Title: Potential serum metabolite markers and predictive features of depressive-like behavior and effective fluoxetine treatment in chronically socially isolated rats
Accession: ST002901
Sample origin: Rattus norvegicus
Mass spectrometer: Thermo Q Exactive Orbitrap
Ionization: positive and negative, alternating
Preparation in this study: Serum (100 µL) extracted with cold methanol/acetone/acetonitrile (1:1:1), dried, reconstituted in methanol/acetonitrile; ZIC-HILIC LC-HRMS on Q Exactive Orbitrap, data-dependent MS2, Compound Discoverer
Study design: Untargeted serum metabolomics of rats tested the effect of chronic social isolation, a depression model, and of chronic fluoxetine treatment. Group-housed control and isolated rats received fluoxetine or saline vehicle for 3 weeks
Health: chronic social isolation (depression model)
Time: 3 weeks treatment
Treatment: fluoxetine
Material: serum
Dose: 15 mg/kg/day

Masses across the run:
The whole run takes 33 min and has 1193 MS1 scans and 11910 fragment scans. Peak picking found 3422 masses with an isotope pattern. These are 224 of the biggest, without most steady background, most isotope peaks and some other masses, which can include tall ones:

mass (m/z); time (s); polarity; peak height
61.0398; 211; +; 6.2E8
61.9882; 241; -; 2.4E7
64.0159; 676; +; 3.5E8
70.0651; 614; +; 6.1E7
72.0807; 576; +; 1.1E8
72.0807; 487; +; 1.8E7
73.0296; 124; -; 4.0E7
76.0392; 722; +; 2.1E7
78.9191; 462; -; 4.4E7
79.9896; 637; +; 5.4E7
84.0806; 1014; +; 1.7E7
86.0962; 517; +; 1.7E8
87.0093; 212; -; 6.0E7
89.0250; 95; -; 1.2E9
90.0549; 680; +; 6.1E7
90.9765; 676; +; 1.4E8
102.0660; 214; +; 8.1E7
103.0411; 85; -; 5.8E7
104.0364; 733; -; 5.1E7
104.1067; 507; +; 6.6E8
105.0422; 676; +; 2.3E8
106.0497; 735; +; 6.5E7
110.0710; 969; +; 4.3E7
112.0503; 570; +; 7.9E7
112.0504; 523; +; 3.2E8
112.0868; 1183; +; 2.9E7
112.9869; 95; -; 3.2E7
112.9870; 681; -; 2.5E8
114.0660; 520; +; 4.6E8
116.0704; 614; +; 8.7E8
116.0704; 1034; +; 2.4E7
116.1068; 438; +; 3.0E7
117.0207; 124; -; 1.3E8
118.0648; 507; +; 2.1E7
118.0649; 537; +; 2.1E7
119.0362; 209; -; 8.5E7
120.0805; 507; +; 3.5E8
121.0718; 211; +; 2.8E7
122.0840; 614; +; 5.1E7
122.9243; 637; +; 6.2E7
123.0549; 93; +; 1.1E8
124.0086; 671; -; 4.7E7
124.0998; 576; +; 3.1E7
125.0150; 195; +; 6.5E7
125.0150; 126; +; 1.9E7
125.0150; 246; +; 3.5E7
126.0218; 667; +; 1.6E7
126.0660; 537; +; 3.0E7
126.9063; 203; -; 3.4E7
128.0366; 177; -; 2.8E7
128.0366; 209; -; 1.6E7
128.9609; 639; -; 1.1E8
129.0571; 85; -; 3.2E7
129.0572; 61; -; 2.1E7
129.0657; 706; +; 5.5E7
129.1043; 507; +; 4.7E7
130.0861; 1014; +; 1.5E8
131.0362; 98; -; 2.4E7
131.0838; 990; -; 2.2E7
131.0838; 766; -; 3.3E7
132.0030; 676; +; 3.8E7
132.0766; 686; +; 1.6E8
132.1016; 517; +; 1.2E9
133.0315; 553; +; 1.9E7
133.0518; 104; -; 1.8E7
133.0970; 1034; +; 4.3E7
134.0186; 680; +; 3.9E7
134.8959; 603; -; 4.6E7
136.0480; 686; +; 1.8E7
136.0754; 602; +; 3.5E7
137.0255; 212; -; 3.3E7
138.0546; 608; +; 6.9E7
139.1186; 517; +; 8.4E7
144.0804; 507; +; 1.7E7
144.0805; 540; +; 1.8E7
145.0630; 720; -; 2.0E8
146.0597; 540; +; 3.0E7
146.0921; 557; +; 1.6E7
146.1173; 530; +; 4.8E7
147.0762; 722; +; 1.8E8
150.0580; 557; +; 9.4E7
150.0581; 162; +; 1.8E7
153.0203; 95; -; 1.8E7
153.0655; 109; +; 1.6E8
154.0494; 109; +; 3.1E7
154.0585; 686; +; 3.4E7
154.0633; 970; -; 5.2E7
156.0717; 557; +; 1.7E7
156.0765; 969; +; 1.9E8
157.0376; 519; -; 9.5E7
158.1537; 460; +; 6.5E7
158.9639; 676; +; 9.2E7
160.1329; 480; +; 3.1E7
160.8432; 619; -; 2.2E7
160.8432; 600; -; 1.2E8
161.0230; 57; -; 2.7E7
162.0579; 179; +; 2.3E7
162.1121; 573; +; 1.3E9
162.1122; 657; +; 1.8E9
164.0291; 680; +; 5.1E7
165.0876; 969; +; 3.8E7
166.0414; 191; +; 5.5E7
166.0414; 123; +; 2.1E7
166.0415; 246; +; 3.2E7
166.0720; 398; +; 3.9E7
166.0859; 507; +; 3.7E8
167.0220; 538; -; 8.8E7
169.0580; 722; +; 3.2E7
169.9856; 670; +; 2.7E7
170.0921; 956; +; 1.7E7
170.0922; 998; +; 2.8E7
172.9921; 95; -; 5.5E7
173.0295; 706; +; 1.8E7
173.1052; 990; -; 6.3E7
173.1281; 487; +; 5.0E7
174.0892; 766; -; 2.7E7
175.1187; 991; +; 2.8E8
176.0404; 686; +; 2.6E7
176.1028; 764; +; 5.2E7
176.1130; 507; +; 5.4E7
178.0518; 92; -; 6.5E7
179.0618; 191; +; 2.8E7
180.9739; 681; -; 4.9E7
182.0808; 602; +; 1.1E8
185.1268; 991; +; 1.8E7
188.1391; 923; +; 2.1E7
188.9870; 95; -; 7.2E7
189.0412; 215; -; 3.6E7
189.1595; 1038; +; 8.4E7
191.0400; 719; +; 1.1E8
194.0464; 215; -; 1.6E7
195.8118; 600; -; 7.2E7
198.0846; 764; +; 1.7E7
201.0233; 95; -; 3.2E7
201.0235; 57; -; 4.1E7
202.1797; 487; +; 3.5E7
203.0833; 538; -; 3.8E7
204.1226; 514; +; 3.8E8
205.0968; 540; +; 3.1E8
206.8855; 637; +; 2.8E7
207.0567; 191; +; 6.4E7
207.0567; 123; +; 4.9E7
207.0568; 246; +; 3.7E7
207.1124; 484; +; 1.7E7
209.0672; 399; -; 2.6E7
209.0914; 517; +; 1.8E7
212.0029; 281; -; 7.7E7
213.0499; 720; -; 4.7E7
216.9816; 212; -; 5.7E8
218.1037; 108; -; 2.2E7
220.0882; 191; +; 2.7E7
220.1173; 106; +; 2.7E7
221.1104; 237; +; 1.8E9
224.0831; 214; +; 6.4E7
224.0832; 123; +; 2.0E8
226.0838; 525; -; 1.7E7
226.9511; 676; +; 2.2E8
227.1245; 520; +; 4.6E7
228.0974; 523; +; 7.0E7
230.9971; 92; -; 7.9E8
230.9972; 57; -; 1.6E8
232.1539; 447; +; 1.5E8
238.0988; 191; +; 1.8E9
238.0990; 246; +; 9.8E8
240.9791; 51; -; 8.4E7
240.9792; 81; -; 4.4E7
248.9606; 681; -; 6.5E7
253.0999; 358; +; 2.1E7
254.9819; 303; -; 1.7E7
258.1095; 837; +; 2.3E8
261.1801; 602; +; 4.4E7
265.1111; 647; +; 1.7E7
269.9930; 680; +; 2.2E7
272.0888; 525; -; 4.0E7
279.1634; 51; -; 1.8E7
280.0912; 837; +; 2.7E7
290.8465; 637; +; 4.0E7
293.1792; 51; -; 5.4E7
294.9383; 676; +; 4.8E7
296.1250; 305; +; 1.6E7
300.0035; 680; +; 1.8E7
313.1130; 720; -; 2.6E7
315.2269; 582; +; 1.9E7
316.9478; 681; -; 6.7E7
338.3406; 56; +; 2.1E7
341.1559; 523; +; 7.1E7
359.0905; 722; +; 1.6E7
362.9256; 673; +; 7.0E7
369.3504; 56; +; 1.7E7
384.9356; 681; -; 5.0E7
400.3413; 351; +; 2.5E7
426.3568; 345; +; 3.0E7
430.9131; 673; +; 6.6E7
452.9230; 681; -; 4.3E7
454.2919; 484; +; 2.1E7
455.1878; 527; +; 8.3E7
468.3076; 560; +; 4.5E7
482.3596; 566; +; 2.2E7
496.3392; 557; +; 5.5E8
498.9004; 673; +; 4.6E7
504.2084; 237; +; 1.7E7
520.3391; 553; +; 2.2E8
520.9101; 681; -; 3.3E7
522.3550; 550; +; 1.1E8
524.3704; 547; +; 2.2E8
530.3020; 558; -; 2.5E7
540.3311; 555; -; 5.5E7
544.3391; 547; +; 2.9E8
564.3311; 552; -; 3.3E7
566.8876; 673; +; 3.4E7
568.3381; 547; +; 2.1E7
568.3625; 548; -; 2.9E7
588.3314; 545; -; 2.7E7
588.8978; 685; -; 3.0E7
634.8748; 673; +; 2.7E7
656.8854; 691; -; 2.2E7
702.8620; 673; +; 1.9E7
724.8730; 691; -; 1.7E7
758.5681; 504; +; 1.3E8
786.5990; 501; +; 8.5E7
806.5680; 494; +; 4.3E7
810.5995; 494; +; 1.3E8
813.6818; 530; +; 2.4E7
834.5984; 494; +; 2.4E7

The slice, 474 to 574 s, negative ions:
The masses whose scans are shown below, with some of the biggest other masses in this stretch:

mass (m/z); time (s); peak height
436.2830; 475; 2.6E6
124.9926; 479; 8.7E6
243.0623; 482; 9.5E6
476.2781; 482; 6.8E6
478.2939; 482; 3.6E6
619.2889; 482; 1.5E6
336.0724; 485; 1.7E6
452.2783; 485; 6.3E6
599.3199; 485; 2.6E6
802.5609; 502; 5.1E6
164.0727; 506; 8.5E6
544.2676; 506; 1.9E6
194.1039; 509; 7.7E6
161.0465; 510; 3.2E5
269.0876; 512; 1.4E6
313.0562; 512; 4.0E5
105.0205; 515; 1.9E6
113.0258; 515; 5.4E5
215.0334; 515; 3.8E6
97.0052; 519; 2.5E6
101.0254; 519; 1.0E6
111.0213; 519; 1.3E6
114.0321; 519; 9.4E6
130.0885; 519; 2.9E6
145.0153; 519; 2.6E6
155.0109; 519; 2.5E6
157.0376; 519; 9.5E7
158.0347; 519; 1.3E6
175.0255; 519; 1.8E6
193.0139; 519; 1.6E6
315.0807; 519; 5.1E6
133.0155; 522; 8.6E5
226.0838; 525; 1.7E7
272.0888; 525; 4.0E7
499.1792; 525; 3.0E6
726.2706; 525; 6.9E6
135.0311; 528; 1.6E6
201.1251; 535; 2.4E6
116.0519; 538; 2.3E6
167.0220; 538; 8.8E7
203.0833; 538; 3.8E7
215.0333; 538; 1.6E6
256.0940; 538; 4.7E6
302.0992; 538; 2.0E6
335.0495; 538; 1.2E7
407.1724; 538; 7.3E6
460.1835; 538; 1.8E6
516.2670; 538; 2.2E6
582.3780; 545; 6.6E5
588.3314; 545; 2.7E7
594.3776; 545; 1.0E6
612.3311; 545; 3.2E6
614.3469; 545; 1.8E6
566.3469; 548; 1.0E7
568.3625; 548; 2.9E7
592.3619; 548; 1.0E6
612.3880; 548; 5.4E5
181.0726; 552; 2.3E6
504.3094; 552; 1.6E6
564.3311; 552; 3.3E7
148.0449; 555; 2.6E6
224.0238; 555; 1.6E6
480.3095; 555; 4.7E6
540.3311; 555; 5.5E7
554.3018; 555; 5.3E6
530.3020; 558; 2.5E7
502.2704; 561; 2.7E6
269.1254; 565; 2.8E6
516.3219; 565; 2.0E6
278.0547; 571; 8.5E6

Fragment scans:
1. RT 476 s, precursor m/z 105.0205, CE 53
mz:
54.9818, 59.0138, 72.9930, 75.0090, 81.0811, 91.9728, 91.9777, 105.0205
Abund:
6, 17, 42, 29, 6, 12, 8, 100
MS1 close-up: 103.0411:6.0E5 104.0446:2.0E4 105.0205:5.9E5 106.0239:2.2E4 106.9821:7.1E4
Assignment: No confident match or formula.

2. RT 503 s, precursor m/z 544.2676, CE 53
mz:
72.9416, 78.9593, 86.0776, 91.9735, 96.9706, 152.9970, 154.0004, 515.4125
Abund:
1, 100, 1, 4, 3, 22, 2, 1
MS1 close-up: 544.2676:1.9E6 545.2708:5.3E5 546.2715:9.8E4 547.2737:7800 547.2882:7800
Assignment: Ion C26H43NO9P-, likely [M-H]- of C26H44NO9P; structure open. (p = 0.96).
Fragment ions:
- 78.9593: O3P-
- 152.9970: C3H6O5P-

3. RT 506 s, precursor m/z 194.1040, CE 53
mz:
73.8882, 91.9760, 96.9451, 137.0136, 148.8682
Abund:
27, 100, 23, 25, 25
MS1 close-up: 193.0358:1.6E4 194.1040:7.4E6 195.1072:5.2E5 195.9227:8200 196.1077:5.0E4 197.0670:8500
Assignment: Candidate ion formulas, none certain: C8H20NS2-, score 0.09.

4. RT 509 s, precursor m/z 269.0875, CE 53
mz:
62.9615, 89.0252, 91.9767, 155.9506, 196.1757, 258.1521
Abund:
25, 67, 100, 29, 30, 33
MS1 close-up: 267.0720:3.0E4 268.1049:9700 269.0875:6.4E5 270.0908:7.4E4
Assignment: Best ion formula, uncertain: C9H17O9-. A better scan would help confirm this. Much of the strong signal is not assigned to this ion.

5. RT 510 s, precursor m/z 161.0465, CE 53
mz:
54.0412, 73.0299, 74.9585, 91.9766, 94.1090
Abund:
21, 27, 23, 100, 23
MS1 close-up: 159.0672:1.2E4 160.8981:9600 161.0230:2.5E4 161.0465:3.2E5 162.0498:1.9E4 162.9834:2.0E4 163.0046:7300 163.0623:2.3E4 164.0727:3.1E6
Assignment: Best ion formula, uncertain: C7H5N4O-. Another ion of the same compound would help confirm this. Much of the strong signal is not assigned to this ion.

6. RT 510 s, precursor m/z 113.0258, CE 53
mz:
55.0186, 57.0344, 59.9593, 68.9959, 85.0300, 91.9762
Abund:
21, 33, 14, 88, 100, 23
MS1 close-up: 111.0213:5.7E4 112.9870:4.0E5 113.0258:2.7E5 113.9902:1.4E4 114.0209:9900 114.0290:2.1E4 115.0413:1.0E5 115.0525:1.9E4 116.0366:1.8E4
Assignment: Not annotated. The spectrum may be mixed.

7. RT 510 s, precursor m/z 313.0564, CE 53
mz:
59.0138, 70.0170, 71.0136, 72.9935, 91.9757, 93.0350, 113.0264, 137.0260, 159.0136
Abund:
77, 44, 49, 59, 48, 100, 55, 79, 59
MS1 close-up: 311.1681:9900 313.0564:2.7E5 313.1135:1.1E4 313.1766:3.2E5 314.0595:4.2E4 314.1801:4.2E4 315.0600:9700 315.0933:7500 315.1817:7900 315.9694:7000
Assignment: Ion C13H13O9-, likely [M-H]- of C13H14O9; structure open. (p = 0.94).
Structure candidates for C13H14O9 [M-H]-, most likely first:
- 0.06 O=C(OC1OC(C(=O)O)C(O)C(O)C1O)c1ccc(O)cc1
- 0.05 1-Salicylate glucuronide, O=C(O)c1ccccc1OC1OC(C(=O)O)C(O)C(O)C1O
- 0.03 Salicylacyl glucuronide, O=C(OC1OC(C(=O)O)C(O)C(O)C1O)c1ccccc1O
- 0.86 other
Fragment ions:
- 59.0138: C2H3O2-
- 71.0136: C3H3O2-
- 72.9935: C2HO3-
- 93.0350: C6H5O-

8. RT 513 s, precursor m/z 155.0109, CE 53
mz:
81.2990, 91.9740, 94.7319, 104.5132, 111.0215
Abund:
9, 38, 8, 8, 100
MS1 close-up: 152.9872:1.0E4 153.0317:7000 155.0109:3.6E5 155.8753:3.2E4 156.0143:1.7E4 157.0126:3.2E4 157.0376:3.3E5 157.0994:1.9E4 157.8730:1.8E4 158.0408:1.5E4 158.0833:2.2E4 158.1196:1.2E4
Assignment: Best ion formula, uncertain: C3H8O5P-. A better scan would help confirm this. (p = 0.85).
Fragment ions:
- 111.0215: C2H8O3P-

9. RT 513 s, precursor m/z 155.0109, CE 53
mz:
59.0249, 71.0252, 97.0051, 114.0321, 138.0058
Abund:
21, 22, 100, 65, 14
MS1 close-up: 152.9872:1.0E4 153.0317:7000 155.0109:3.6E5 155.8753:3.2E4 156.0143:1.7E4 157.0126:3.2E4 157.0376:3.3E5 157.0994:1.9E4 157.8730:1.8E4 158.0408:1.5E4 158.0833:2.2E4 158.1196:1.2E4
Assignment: Best ion formula, uncertain: C3H8O5P-. A better scan would help confirm this. Much of the strong signal is not assigned to this ion.

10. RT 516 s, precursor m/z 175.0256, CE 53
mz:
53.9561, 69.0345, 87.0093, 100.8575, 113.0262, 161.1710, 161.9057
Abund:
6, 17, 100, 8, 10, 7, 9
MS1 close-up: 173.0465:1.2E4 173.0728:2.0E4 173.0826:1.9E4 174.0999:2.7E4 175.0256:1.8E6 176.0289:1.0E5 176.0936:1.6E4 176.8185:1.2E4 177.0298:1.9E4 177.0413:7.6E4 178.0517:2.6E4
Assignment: The ion at 87.0093 would be the monomer if this is a proton-bound dimer.

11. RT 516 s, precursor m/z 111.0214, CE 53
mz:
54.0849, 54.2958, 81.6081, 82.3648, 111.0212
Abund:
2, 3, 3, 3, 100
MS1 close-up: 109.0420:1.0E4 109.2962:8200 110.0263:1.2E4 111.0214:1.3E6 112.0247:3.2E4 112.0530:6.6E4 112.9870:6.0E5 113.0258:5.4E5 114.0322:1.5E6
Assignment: Elutes with scan 8, which has this ion among its fragments, so it may be a piece broken off in the ion source. Going by this scan only: Best ion formula, uncertain: C2H8O3P-. May be an in-source fragment.

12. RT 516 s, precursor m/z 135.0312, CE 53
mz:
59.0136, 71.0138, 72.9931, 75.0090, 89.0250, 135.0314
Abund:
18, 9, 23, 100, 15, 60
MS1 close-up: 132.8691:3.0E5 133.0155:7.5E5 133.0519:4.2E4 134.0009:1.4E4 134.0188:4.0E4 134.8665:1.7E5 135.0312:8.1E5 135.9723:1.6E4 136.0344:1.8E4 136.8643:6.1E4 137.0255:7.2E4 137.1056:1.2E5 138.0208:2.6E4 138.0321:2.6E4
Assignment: No confident match or formula.

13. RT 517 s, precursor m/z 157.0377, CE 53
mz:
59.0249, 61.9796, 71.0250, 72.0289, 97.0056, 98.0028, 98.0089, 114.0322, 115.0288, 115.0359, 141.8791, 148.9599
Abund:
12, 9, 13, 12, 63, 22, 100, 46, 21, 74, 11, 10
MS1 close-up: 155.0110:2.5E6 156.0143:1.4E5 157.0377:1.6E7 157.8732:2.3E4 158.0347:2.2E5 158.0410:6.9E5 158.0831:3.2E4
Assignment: Ion C4H5N4O3-, likely [M-H]- of C4H6N4O3; structure open. Much of the strong signal is not assigned to this ion.

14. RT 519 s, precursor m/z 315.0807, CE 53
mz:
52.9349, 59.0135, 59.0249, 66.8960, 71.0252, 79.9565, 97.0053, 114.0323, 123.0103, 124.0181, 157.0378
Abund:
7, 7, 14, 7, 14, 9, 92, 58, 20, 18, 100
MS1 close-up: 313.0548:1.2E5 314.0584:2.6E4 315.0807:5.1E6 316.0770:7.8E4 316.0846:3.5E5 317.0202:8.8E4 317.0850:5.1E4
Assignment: Composition C8H11N8O6-; not identified further. (p = 0.92).
Fragment ions:
- 59.0135: C2H3O2-
- 71.0252: C2H3N2O-
- 97.0053: C3HN2O2-
- 157.0378: C4H5N4O3-

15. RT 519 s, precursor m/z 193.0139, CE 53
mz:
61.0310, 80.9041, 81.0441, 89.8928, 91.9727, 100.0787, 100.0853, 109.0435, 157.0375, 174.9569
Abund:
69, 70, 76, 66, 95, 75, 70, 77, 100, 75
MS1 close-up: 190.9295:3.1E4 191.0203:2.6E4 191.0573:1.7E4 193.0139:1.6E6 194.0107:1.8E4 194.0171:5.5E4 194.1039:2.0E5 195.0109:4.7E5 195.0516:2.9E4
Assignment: Elutes with scan 13, and together they fit one molecule, C4H6N4O3, as [M-H]- there and [M+Cl]- here. So this ion is probably C4H6ClN4O3-.

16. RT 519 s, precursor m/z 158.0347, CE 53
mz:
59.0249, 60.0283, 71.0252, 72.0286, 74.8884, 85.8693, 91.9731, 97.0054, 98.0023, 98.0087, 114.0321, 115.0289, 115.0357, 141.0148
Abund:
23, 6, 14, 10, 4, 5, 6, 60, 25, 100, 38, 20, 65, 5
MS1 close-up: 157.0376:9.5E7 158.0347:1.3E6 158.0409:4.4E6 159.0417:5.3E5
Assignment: No annotation. The spectrum may be mixed.

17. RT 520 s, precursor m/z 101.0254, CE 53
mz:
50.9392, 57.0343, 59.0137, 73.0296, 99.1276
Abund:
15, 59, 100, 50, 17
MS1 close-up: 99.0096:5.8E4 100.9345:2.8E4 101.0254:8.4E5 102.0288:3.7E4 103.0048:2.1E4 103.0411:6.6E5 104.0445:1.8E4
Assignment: Unknown.

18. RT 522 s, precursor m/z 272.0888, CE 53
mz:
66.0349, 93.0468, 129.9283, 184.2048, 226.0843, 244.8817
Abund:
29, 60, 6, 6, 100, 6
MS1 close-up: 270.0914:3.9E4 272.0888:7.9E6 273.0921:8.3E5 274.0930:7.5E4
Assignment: Composition C10H14N3O6-; not identified further. (p = 0.99). Class: Pyrimidine nucleosides.
Fragment ions:
- 66.0349: C4H4N-
- 93.0468: C5H5N2-
- 226.0843: C9H12N3O4-

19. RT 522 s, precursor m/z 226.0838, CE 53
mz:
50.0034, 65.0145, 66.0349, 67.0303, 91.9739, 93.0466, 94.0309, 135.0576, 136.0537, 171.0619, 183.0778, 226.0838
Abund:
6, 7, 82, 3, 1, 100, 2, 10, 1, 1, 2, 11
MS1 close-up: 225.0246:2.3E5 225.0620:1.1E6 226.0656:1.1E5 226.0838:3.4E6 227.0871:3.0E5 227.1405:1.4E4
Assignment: Elutes with scan 18, which has this ion among its fragments, so it may be a piece formed before the scan. Without that clue: [M-H]- of C9H13N3O4, probably Deoxycytidine, N=c1ccn(C2CC(O)C(CO)O2)c(O)n1. (p = 0.89). Class: Pyrimidine nucleosides.
Structure candidates for C9H13N3O4 [M-H]-, most likely first:
- 0.89 Deoxycytidine, N=c1ccn(C2CC(O)C(CO)O2)c(O)n1
- 0.11 other
Fragment ions:
- 50.0034: C3N-
- 65.0145: C3HN2-
- 66.0349: C4H4N-
- 93.0466: C5H5N2-
- 135.0576: C7H7N2O-
- 226.0838: C9H12N3O4- precursor

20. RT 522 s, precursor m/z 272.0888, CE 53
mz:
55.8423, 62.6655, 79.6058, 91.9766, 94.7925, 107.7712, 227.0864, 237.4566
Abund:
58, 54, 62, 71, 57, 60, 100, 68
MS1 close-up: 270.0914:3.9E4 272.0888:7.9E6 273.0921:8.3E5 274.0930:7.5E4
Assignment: Comes out with scan 19, and the two masses fit one molecule, C9H13N3O4, as [M-H]- there and [M+HCOO]- here. So this ion is probably C10H14N3O6-.

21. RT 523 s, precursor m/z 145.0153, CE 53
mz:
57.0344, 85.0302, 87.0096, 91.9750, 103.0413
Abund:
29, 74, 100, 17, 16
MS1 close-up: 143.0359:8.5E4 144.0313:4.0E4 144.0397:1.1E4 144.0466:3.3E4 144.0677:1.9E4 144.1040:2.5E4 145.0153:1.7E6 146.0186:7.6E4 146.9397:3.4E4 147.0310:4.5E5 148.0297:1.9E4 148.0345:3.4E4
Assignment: No confident match or formula.

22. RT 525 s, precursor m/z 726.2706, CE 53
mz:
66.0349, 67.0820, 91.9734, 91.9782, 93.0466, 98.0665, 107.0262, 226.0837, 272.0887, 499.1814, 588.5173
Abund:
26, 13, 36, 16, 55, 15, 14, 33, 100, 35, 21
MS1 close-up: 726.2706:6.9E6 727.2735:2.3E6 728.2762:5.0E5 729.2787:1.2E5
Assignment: Unknown.

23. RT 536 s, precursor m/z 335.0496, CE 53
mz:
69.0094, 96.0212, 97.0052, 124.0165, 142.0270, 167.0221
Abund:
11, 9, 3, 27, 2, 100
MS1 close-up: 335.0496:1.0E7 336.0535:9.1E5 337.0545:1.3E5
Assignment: Composition C10H7N8O6-; not identified further. (p = 0.95).
Fragment ions:
- 69.0094: C2HN2O-
- 96.0212: C3H2N3O-
- 124.0165: C4H2N3O2-
- 167.0221: C5H3N4O3-

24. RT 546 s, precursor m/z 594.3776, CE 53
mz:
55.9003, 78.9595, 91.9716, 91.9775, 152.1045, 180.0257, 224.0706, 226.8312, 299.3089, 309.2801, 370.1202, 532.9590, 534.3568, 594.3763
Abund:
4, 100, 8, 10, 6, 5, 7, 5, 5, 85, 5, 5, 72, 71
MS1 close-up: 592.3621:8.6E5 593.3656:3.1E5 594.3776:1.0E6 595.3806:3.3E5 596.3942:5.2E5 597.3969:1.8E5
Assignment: lysophosphatidylcholine; LPC 20:1; C28H56NO7P; [M+HCOO]-.
Fragment ions:
- 78.9595: O3P-
- 224.0706: C7H15NO5P-
- 309.2801: C20H37O2-
- 534.3568: C27H53NO7P-
- 594.3763: C29H57NO9P- precursor

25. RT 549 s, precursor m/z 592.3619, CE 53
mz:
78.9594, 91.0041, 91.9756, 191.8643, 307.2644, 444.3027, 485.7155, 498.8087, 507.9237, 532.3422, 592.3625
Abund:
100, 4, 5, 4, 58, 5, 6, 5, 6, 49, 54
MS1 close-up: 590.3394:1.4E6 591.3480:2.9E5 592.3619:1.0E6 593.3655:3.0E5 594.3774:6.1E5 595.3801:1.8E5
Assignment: [M+HCOO]- of LPC 20:2, C28H54NO7P (rule-based lipid annotation).
Fragment ions:
- 78.9594: O3P-
- 91.0041: C2H3O4-
- 307.2644: C20H35O2-
- 532.3422: C27H51NO7P-
- 592.3625: C29H55NO9P- precursor

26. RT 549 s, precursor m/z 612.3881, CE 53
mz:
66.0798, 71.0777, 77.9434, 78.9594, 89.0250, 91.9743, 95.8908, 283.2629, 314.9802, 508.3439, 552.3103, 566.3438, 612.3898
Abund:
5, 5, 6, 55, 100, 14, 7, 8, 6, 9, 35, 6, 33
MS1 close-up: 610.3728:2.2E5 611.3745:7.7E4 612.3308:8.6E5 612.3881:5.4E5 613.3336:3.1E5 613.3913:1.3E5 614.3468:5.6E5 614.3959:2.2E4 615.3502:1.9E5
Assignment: No confident match or formula. The spectrum may be mixed.

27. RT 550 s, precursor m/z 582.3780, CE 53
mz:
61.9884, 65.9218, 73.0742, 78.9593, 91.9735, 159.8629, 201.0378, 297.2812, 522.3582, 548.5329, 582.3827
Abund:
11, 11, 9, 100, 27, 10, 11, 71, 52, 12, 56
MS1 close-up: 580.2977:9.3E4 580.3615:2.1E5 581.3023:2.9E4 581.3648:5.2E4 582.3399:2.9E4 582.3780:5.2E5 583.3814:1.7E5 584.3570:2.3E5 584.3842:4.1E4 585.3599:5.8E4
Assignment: Lipid: LPC 19:0 (C27H56NO7P, [M+HCOO]-).
Fragment ions:
- 78.9593: O3P-
- 297.2812: C19H37O2-
- 522.3582: C26H53NO7P-
- 582.3827: C28H57NO9P- precursor

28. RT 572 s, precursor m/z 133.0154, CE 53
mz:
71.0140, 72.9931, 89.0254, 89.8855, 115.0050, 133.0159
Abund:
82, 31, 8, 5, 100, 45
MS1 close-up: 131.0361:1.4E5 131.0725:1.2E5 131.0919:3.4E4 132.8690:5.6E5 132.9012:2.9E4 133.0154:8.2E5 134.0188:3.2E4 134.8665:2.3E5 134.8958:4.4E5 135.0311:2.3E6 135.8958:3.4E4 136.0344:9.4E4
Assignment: Mass differences fit H2O to 115.0050.

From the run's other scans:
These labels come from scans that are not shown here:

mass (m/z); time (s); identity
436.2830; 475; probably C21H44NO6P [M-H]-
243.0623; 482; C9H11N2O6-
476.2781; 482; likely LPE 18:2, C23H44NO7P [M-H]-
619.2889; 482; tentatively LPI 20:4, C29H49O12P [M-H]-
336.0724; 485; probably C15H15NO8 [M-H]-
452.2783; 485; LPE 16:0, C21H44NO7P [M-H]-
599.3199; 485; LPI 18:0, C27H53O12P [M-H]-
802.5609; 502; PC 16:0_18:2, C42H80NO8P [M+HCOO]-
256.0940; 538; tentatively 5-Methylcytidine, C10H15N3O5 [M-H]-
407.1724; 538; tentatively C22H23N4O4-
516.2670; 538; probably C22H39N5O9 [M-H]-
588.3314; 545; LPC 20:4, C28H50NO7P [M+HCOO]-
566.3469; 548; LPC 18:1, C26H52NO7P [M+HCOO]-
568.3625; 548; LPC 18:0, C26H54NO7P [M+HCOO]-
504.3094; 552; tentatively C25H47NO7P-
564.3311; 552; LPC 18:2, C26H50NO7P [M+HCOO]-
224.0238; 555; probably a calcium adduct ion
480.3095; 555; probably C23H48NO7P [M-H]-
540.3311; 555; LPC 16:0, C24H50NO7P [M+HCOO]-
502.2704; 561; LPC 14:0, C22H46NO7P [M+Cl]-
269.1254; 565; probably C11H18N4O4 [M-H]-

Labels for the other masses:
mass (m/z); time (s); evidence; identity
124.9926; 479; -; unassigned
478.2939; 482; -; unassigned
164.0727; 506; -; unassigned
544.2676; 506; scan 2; probably C26H44NO9P [M-H]-
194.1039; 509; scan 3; unassigned
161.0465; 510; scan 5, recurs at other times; tentatively C7H5N4O- (the spectrum may be mixed) (perhaps background, or a peak's tail)
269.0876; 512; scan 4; tentatively C9H17O9- (the spectrum may be mixed)
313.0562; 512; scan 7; probably C13H14O9 [M-H]-
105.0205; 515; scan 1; unassigned
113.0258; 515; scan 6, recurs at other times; unassigned (perhaps background, or a peak's tail)
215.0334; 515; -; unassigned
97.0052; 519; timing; probably an in-source fragment of the molecule that gives 315.0807 (C8H11N8O6-)
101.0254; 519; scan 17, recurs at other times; unassigned (perhaps background, or a peak's tail)
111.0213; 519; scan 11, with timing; C2H8O3P-, probably an in-source fragment of the molecule that gives 155.0109 (tentatively C3H8O5P-)
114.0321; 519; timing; probably an in-source fragment of the molecule that gives 315.0807 (C8H11N8O6-)
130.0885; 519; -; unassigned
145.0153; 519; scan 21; unassigned
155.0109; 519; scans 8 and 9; tentatively C3H8O5P-
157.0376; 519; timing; probably [M-H]- of the molecule that gives 193.0139 (tentatively C4H6N4O3)
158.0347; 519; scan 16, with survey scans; probably an isotope peak of 157.0376
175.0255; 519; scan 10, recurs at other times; unassigned (perhaps background, or a peak's tail)
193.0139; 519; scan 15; tentatively C4H6ClN4O3- (the spectrum may be mixed), which with 157.0376 and 315.0807 fits [M+Cl]- of C4H6N4O3
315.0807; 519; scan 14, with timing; probably [2M-H]- of the molecule that gives 193.0139 (tentatively C4H6N4O3)
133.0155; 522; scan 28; unassigned
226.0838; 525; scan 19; likely Deoxycytidine, C9H13N3O4 [M-H]-
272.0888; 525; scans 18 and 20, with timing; probably [M+HCOO]- of the molecule that gives 226.0838 (likely Deoxycytidine)
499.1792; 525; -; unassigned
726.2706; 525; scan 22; unassigned
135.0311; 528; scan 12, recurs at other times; unassigned (perhaps background, or a peak's tail)
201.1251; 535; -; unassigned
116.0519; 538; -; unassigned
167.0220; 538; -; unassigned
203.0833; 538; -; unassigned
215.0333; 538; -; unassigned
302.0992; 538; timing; probably [M+HCOO]- of the molecule that gives 256.0940 (tentatively 5-Methylcytidine)
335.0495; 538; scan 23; C10H7N8O6-
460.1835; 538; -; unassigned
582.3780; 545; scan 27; LPC 19:0, C27H56NO7P [M+HCOO]-
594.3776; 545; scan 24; LPC 20:1, C28H56NO7P [M+HCOO]-
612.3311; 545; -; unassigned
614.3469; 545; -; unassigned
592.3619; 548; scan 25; LPC 20:2, C28H54NO7P [M+HCOO]-
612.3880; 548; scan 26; unassigned
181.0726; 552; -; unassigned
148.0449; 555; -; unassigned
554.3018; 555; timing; probably [M+Cl]- of the molecule that gives 564.3311 (LPC 18:2)
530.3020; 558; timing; probably [M+Cl]- of the molecule that gives 540.3311 (LPC 16:0)
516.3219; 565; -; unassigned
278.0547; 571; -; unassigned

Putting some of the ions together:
- At 519 s, 3 masses probably come from one molecule, C4H6N4O3: 193.0139 [M+Cl]-, 157.0376 [M-H]- and 315.0807 [2M-H]-.
- At 525 s, 2 masses probably come from one molecule, likely Deoxycytidine (C9H13N3O4): 226.0838 [M-H]- and 272.0888 [M+HCOO]-.
- At 538 s, 2 masses probably come from one molecule, tentatively 5-Methylcytidine (C10H15N3O5): 256.0940 [M-H]- and 302.0992 [M+HCOO]-.
- At 552 s, 2 masses probably come from one molecule, LPC 18:2 (C26H50NO7P): 564.3311 [M+HCOO]- and 554.3018 [M+Cl]-.
- At 555 s, 2 masses probably come from one molecule, LPC 16:0 (C24H50NO7P): 540.3311 [M+HCOO]- and 530.3020 [M+Cl]-.